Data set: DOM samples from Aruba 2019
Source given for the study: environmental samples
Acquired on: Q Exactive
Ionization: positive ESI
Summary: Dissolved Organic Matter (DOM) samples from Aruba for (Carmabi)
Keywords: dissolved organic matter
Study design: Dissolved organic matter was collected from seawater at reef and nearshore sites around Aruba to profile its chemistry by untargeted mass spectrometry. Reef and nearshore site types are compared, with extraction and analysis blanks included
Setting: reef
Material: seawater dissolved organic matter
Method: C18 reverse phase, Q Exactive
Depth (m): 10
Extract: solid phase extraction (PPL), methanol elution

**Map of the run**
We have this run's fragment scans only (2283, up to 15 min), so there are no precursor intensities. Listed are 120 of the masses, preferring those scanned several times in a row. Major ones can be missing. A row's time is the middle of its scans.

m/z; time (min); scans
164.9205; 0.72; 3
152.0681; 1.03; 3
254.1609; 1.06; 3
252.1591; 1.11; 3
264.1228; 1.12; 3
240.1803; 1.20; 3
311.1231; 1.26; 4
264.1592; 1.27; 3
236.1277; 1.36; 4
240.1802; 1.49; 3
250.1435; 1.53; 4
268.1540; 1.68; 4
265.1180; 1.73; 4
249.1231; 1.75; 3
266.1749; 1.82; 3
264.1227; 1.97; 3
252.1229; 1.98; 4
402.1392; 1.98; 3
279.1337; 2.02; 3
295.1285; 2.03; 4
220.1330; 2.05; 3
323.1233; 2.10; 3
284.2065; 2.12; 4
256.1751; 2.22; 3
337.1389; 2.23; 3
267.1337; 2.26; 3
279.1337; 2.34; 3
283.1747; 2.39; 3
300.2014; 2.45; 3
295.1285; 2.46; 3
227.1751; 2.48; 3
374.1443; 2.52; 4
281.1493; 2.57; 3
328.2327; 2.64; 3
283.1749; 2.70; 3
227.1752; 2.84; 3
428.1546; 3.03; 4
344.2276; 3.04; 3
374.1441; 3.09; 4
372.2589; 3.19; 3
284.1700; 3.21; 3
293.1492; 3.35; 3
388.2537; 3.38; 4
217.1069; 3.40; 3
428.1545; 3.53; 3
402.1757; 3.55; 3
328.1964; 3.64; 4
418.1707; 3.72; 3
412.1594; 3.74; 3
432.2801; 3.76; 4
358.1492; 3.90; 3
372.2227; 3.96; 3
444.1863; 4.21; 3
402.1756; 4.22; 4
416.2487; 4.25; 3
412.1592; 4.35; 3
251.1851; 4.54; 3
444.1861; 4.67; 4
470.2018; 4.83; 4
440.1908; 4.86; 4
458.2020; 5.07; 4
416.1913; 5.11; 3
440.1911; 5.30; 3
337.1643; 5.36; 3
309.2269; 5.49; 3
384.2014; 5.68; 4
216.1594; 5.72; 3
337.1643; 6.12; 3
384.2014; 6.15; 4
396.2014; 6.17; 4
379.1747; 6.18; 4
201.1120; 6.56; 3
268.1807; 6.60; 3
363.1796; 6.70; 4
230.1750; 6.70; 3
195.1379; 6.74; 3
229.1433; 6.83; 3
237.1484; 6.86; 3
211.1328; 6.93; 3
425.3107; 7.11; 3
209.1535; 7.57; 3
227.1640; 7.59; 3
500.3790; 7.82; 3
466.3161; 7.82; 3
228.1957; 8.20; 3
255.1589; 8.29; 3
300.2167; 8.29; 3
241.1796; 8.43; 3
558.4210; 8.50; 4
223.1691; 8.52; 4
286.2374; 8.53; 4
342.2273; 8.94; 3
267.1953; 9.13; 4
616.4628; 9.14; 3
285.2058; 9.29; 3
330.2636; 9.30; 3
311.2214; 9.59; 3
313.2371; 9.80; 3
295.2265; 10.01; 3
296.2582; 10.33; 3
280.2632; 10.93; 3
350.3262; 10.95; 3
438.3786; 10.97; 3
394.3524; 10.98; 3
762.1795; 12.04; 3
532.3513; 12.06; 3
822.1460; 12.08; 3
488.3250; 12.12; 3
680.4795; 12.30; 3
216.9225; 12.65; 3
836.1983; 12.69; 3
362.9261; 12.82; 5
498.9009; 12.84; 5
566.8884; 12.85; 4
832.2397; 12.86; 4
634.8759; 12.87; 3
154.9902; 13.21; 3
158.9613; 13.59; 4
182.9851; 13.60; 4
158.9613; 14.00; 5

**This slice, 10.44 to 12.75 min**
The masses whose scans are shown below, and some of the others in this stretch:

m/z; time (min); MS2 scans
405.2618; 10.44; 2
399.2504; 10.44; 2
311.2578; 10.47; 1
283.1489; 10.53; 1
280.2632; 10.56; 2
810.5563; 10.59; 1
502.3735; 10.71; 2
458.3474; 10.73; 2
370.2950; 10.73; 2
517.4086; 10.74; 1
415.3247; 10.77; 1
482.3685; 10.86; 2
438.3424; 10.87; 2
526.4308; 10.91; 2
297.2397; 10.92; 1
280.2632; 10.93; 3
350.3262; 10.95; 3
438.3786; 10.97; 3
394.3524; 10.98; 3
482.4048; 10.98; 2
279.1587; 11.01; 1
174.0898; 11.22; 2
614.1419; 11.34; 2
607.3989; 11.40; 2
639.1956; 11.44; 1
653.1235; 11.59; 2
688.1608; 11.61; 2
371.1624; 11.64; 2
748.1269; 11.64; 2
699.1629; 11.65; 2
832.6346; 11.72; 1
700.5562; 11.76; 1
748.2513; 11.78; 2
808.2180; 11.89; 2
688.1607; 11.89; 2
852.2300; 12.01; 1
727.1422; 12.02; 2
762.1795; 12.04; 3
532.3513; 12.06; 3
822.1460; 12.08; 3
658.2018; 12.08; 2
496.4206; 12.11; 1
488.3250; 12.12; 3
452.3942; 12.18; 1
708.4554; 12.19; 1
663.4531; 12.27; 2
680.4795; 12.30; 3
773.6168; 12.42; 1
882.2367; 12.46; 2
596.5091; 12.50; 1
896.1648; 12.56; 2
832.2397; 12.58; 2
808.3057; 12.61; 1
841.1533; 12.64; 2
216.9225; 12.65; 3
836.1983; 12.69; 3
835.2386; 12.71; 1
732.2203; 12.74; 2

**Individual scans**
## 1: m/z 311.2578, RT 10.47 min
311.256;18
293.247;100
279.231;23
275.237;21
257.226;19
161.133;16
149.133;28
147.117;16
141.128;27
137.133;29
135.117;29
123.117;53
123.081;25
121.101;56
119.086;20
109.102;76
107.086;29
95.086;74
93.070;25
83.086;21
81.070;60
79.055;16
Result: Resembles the [M+H]+ spectrum of FA 20:2 (m/z 309.2788); the precursor differs by +O -CH2. Ion C19H35O3+, neutral C19H34O3. Treat the relationship as a lead only.
Peaks:
- 311.256 C19H35O3+ precursor
- 293.247 C19H33O2+
- 275.237 C19H31O+
- 161.133 C12H17+
- 149.133 C11H17+
- 147.117 C11H15+
- 137.133 C10H17+
- 135.117 C10H15+
- 123.117 C9H15+
- 123.081 C8H11O+
- 121.101 C9H13+
- 119.086 C9H11+
- 109.102 C8H13+
- 107.086 C8H11+
- 95.086 C7H11+
- 93.070 C7H9+
- 83.086 C6H11+
- 81.070 C6H9+
- 79.055 C6H7+

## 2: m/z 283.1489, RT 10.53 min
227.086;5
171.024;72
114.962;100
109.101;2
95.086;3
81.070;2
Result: C12H28O3PS+; most likely C12H27O3PS as [M+H]+. No structure assigned. Confidence 0.97.
Peaks:
- 227.086 C8H20O3PS+
- 171.024 C4H12O3PS+
- 114.962 H4O3PS+
Possible structures for C12H27O3PS [M+H]+ (probability):
- 0.12 CCCCOP(=S)(OCCCC)OCCCC
- 0.10 1-[butoxy(butylsulfanyl)phosphoryl]oxybutane, CCCCOP(=O)(OCCCC)SCCCC
- 0.05 CC(C)COP(=O)(OCC(C)C)SCC(C)C
- 0.73 not listed

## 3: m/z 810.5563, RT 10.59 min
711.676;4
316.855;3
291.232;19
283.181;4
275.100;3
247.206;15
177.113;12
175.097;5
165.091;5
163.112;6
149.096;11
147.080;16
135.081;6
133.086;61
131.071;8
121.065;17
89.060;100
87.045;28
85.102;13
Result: [M+NH4]+ of C41H76O14; a weak lead is CCCCCCCCCc1ccc(OCCOCCOCCOCCOCCOCCOCCOCCOCCOCCOCCOCCOCCO)cc1 or something close to it. Confidence 0.52.
Peaks:
- 291.232 C19H31O2+
- 247.206 C17H27O+
- 177.113 C8H17O4+
- 175.097 C8H15O4+
- 165.091 C10H13O2+
- 163.112 C11H15O+
- 149.096 C10H13O+
- 147.080 C10H11O+
- 135.081 C9H11O+
- 133.086 C6H13O3+
- 131.071 C6H11O3+
- 121.065 C8H9O+
- 89.060 C4H9O2+
- 87.045 C4H7O2+
- 85.102 C6H13+
Possible structures for C41H76O14 [M+NH4]+ (probability):
- 0.23 CCCCCCCCCc1ccc(OCCOCCOCCOCCOCCOCCOCCOCCOCCOCCOCCOCCOCCO)cc1
- 0.05 CCCCCCC(C)(C)c1ccc(OCCOCCOCCOCCOCCOCCOCCOCCOCCOCCOCCOCCOCCO)cc1
- 0.05 CCC(C)CCC(CC)c1ccc(OCCOCCOCCOCCOCCOCCOCCOCCOCCOCCOCCOCCOCCO)cc1
- 0.03 CCCCCC(C)(CC)c1ccc(OCCOCCOCCOCCOCCOCCOCCOCCOCCOCCOCCOCCOCCO)cc1
- 0.64 not listed

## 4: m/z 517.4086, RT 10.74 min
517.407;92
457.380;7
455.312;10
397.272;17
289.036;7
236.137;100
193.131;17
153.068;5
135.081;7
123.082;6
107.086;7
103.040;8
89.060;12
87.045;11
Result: Fragments with one fitting formula: 135.081 C9H11O+, 107.086 C8H11+, 103.040 C4H7O3+, 89.060 C4H9O2+.

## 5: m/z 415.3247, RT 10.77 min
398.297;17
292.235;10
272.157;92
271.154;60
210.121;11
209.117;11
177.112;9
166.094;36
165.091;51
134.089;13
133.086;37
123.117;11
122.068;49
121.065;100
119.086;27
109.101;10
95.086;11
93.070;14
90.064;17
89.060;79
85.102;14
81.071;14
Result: Ion formula probably C23H44NO5+. What was isolated is the M+1 isotope of that ion. Confidence 0.72.

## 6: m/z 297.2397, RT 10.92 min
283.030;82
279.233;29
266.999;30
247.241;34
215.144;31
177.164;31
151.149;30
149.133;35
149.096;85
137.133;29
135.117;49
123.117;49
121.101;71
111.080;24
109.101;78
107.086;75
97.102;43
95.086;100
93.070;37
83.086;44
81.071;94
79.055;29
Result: Fragments with one fitting formula: 97.102 C7H13+, 95.086 C7H11+, 93.070 C7H9+, 83.086 C6H11+, 79.055 C6H7+.

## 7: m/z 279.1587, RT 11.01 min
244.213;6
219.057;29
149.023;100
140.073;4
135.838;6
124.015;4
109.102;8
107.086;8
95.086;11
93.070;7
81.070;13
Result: [M+H]+ of C16H22O4; a weak lead is Dibutyl phthalate, CCCCOC(=O)c1ccccc1C(=O)OCCCC or something close to it. Confidence 0.61. Class: Benzene and substituted derivatives.
Peaks:
- 149.023 C8H5O3+
- 109.102 C8H13+
- 107.086 C8H11+
- 95.086 C7H11+
- 93.070 C7H9+
- 81.070 C6H9+

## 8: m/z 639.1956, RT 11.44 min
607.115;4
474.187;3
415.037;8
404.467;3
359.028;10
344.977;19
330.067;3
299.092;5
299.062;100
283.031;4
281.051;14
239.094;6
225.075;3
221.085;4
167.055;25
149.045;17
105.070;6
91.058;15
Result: Fragments with one fitting formula: 149.045 C5H9O5+, 105.070 C8H9+.

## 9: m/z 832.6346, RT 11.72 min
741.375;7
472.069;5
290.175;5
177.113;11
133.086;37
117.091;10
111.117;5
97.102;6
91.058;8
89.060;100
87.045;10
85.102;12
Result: C42H90NO14+; most likely C42H86O14 as [M+NH4]+. No structure assigned. Confidence 0.94. Class: Organooxygen compounds.
Peaks:
- 290.175 C17H24NO3+
- 177.113 C8H17O4+
- 133.086 C6H13O3+
- 117.091 C6H13O2+
- 111.117 C8H15+
- 97.102 C7H13+
- 89.060 C4H9O2+
- 87.045 C4H7O2+
- 85.102 C6H13+

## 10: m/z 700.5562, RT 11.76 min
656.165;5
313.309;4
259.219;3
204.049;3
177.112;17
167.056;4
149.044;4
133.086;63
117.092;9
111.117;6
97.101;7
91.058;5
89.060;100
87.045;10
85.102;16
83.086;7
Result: C36H78NO11+; most likely C36H74O11 as [M+NH4]+. No structure assigned. Confidence 0.95. Class: Organooxygen compounds.
Peaks:
- 177.112 C8H17O4+
- 167.056 C5H11O6+
- 149.044 C5H9O5+
- 133.086 C6H13O3+
- 117.092 C6H13O2+
- 111.117 C8H15+
- 97.101 C7H13+
- 89.060 C4H9O2+
- 87.045 C4H7O2+
- 85.102 C6H13+
- 83.086 C6H11+
Possible structures for C36H74O11 [M+NH4]+ (probability):
- 0.50 CCCCCCCCCCCCCCCCOCCOCCOCCOCCOCCOCCOCCOCCOCCOCCO
- 0.50 not listed

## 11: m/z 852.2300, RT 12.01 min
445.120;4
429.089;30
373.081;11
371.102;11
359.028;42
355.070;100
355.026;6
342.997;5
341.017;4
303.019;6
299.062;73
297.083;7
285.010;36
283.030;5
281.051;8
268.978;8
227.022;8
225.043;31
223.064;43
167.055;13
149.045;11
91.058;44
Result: Likely siloxane background ion. Confidence 0.95.

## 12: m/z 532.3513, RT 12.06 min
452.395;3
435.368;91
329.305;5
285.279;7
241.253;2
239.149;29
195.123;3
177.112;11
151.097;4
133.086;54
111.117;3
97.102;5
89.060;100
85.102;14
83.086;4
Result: [M+NH4]+ of C24H50O9S; a weak lead is CCCCCCCCCCCCCCOCCOCCOCCOCCOCCOS(=O)(=O)O or something close to it. Confidence 0.58. Class: Organic sulfuric acids and derivatives.
Peaks:
- 435.368 C24H51O6+
- 329.305 C20H41O3+
- 285.279 C18H37O2+
- 239.149 C10H23O6+
- 177.112 C8H17O4+
- 133.086 C6H13O3+
- 97.102 C7H13+
- 89.060 C4H9O2+
- 85.102 C6H13+

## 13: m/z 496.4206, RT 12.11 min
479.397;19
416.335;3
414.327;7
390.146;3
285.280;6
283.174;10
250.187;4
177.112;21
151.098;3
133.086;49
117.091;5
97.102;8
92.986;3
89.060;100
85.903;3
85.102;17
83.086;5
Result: [M+NH4]+ of C26H54O7; a weak lead is 3,6,9,12,15,18-Hexaoxadotriacontan-1-ol, CCCCCCCCCCCCCCOCCOCCOCCOCCOCCOCCO or something close to it. Confidence 0.58. Class: Organooxygen compounds.
Peaks:
- 117.091 C6H13O2+
- 97.102 C7H13+
- 85.102 C6H13+
- 83.086 C6H11+

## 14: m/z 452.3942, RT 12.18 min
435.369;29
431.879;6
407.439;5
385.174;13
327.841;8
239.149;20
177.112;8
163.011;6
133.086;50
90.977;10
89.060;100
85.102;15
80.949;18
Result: [M+NH4]+ of C24H50O6; a weak lead is CCCCCCCCCCCCCCOCCOCCOCCOCCOCCO or something close to it. Confidence 0.61. Class: Organooxygen compounds.
Peaks:
- 435.369 C24H51O6+
- 239.149 C10H23O6+
- 85.102 C6H13+

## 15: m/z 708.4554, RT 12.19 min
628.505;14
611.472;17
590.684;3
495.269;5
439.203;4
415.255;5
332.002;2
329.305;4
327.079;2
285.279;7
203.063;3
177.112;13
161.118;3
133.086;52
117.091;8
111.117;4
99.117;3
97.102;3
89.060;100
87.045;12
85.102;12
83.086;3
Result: C32H70NO13S+; most likely C32H66O13S as [M+NH4]+. No structure assigned. Confidence 0.84. Class: Organic sulfuric acids and derivatives.
Peaks:
- 611.472 C32H67O10+
- 415.255 C18H39O10+
- 329.305 C20H41O3+
- 285.279 C18H37O2+
- 177.112 C8H17O4+
- 133.086 C6H13O3+
- 117.091 C6H13O2+
- 111.117 C8H15+
- 89.060 C4H9O2+
- 87.045 C4H7O2+
- 85.102 C6H13+
Possible structures for C32H66O13S [M+NH4]+ (probability):
- 0.50 CCCCCCCCCCCCCCOCCOCCOCCOCCOCCOCCOCCOCCOCCOS(=O)(=O)O
- 0.50 not listed

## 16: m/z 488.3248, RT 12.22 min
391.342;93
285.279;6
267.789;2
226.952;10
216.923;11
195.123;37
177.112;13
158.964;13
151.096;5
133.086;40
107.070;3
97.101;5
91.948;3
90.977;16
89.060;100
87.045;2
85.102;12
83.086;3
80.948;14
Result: [M+NH4]+ of C22H46O8S; a weak lead is CCCCCCCCCCCCCCOCCOCCOCCOCCOS(=O)(=O)O or something close to it. This scan alone may not settle the call. Confidence 0.69.
Peaks:
- 391.342 C22H47O5+
- 285.279 C18H37O2+
- 195.123 C8H19O5+
- 177.112 C8H17O4+
- 151.096 C6H15O4+
- 133.086 C6H13O3+
- 97.101 C7H13+
- 89.060 C4H9O2+
- 85.102 C6H13+

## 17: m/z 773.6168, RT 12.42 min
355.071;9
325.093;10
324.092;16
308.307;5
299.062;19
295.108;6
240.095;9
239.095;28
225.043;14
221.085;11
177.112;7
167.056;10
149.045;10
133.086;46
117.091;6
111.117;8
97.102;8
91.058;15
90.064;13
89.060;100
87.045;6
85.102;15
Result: Ion formula probably C40H86NO12+. What was isolated is the M+1 isotope of that ion. Confidence 0.53.

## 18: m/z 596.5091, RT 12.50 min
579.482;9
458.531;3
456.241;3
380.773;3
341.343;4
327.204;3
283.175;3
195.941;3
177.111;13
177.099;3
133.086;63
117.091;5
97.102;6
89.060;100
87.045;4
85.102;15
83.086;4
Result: C32H70NO8+; most likely C32H66O8 as [M+NH4]+. No structure assigned. Confidence 0.95. Class: Organooxygen compounds.
Peaks:
- 117.091 C6H13O2+
- 97.102 C7H13+
- 87.045 C4H7O2+
- 85.102 C6H13+
- 83.086 C6H11+
Possible structures for C32H66O8 [M+NH4]+ (probability):
- 0.51 CCCCCCCCCCCCCCCCCCOCCOCCOCCOCCOCCOCCOCCO
- 0.49 not listed

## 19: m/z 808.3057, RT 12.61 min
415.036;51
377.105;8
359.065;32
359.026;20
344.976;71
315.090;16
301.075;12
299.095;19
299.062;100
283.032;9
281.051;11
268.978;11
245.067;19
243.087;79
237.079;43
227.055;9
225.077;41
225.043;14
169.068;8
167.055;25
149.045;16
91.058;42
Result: Fragments with one fitting formula: 149.045 C5H9O5+.

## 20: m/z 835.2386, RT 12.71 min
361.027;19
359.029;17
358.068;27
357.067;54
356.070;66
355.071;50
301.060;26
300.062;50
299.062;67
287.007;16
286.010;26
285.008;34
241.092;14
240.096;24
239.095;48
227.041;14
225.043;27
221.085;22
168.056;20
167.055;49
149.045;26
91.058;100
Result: Fragments with one fitting formula: 168.056 C10H6N3+, 149.045 C5H9O5+.

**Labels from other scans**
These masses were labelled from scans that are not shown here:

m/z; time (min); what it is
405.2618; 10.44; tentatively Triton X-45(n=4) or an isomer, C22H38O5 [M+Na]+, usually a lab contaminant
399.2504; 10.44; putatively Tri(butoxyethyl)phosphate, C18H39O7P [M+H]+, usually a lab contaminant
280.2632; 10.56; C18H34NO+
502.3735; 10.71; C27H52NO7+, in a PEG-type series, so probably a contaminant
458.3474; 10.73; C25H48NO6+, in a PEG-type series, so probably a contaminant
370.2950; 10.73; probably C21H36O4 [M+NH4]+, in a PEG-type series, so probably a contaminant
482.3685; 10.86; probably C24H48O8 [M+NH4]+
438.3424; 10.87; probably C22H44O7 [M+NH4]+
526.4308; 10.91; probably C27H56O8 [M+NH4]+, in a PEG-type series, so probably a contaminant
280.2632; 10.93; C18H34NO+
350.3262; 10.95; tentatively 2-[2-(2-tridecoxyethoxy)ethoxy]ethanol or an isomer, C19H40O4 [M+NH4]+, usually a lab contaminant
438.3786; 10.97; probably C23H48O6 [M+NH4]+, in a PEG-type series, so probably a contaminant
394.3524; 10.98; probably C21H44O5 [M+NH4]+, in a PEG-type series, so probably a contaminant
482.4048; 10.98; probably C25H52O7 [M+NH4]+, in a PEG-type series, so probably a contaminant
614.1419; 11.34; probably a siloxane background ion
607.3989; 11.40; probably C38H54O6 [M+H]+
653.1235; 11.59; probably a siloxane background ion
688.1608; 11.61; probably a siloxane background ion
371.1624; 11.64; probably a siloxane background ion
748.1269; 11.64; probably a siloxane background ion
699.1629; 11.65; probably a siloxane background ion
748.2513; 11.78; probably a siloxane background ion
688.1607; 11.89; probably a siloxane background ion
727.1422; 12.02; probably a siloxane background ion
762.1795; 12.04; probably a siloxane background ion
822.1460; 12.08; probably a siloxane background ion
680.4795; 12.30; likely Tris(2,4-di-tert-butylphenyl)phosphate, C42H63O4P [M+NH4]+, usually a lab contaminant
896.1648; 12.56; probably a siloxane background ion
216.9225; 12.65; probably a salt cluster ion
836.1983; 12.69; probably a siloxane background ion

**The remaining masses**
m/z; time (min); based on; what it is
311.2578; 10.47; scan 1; probably C19H34O3 [M+H]+
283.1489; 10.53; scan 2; probably C12H27O3PS [M+H]+
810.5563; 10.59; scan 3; tentatively CCCCCCCCCc1ccc(OCCOCCOCCOCCOCCOCCOCCOCCOCCOCCOCCOCCOCCO)cc1 or an isomer, C41H76O14 [M+NH4]+, usually a lab contaminant
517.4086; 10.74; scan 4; unknown
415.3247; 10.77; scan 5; perhaps an isotope peak of C23H44NO5+
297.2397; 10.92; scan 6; unknown
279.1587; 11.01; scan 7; tentatively Dibutyl phthalate or an isomer, C16H22O4 [M+H]+, usually a lab contaminant
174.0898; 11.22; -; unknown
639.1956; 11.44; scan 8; unknown
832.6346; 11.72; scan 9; probably C42H86O14 [M+NH4]+
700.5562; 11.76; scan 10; probably C36H74O11 [M+NH4]+
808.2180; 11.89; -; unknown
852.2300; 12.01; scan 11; probably a siloxane background ion
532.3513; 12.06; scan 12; tentatively CCCCCCCCCCCCCCOCCOCCOCCOCCOCCOS(=O)(=O)O or an isomer, C24H50O9S [M+NH4]+, usually a lab contaminant
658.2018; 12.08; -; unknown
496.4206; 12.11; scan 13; tentatively 3,6,9,12,15,18-Hexaoxadotriacontan-1-ol or an isomer, C26H54O7 [M+NH4]+, usually a lab contaminant
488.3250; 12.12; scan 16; tentatively CCCCCCCCCCCCCCOCCOCCOCCOCCOS(=O)(=O)O or an isomer, C22H46O8S [M+NH4]+, usually a lab contaminant
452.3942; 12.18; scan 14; tentatively CCCCCCCCCCCCCCOCCOCCOCCOCCOCCO or an isomer, C24H50O6 [M+NH4]+, usually a lab contaminant
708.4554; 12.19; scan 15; probably C32H66O13S [M+NH4]+
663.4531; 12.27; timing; probably [M+H]+ of the molecule that gives 680.4795 (likely Tris(2,4-di-tert-butylphenyl)phosphate), usually a lab contaminant
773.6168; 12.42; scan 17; perhaps an isotope peak of C40H86NO12+
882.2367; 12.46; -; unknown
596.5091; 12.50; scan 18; probably C32H66O8 [M+NH4]+, in a PEG-type series, so probably a contaminant
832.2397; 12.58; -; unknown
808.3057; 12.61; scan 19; unknown
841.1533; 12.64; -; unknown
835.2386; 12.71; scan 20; unknown
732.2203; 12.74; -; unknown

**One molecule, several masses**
- At 12.30 min, 2 masses probably come from one molecule, likely Tris(2,4-di-tert-butylphenyl)phosphate (C42H63O4P), usually a lab contaminant: 680.4795 [M+NH4]+ and 663.4531 [M+H]+.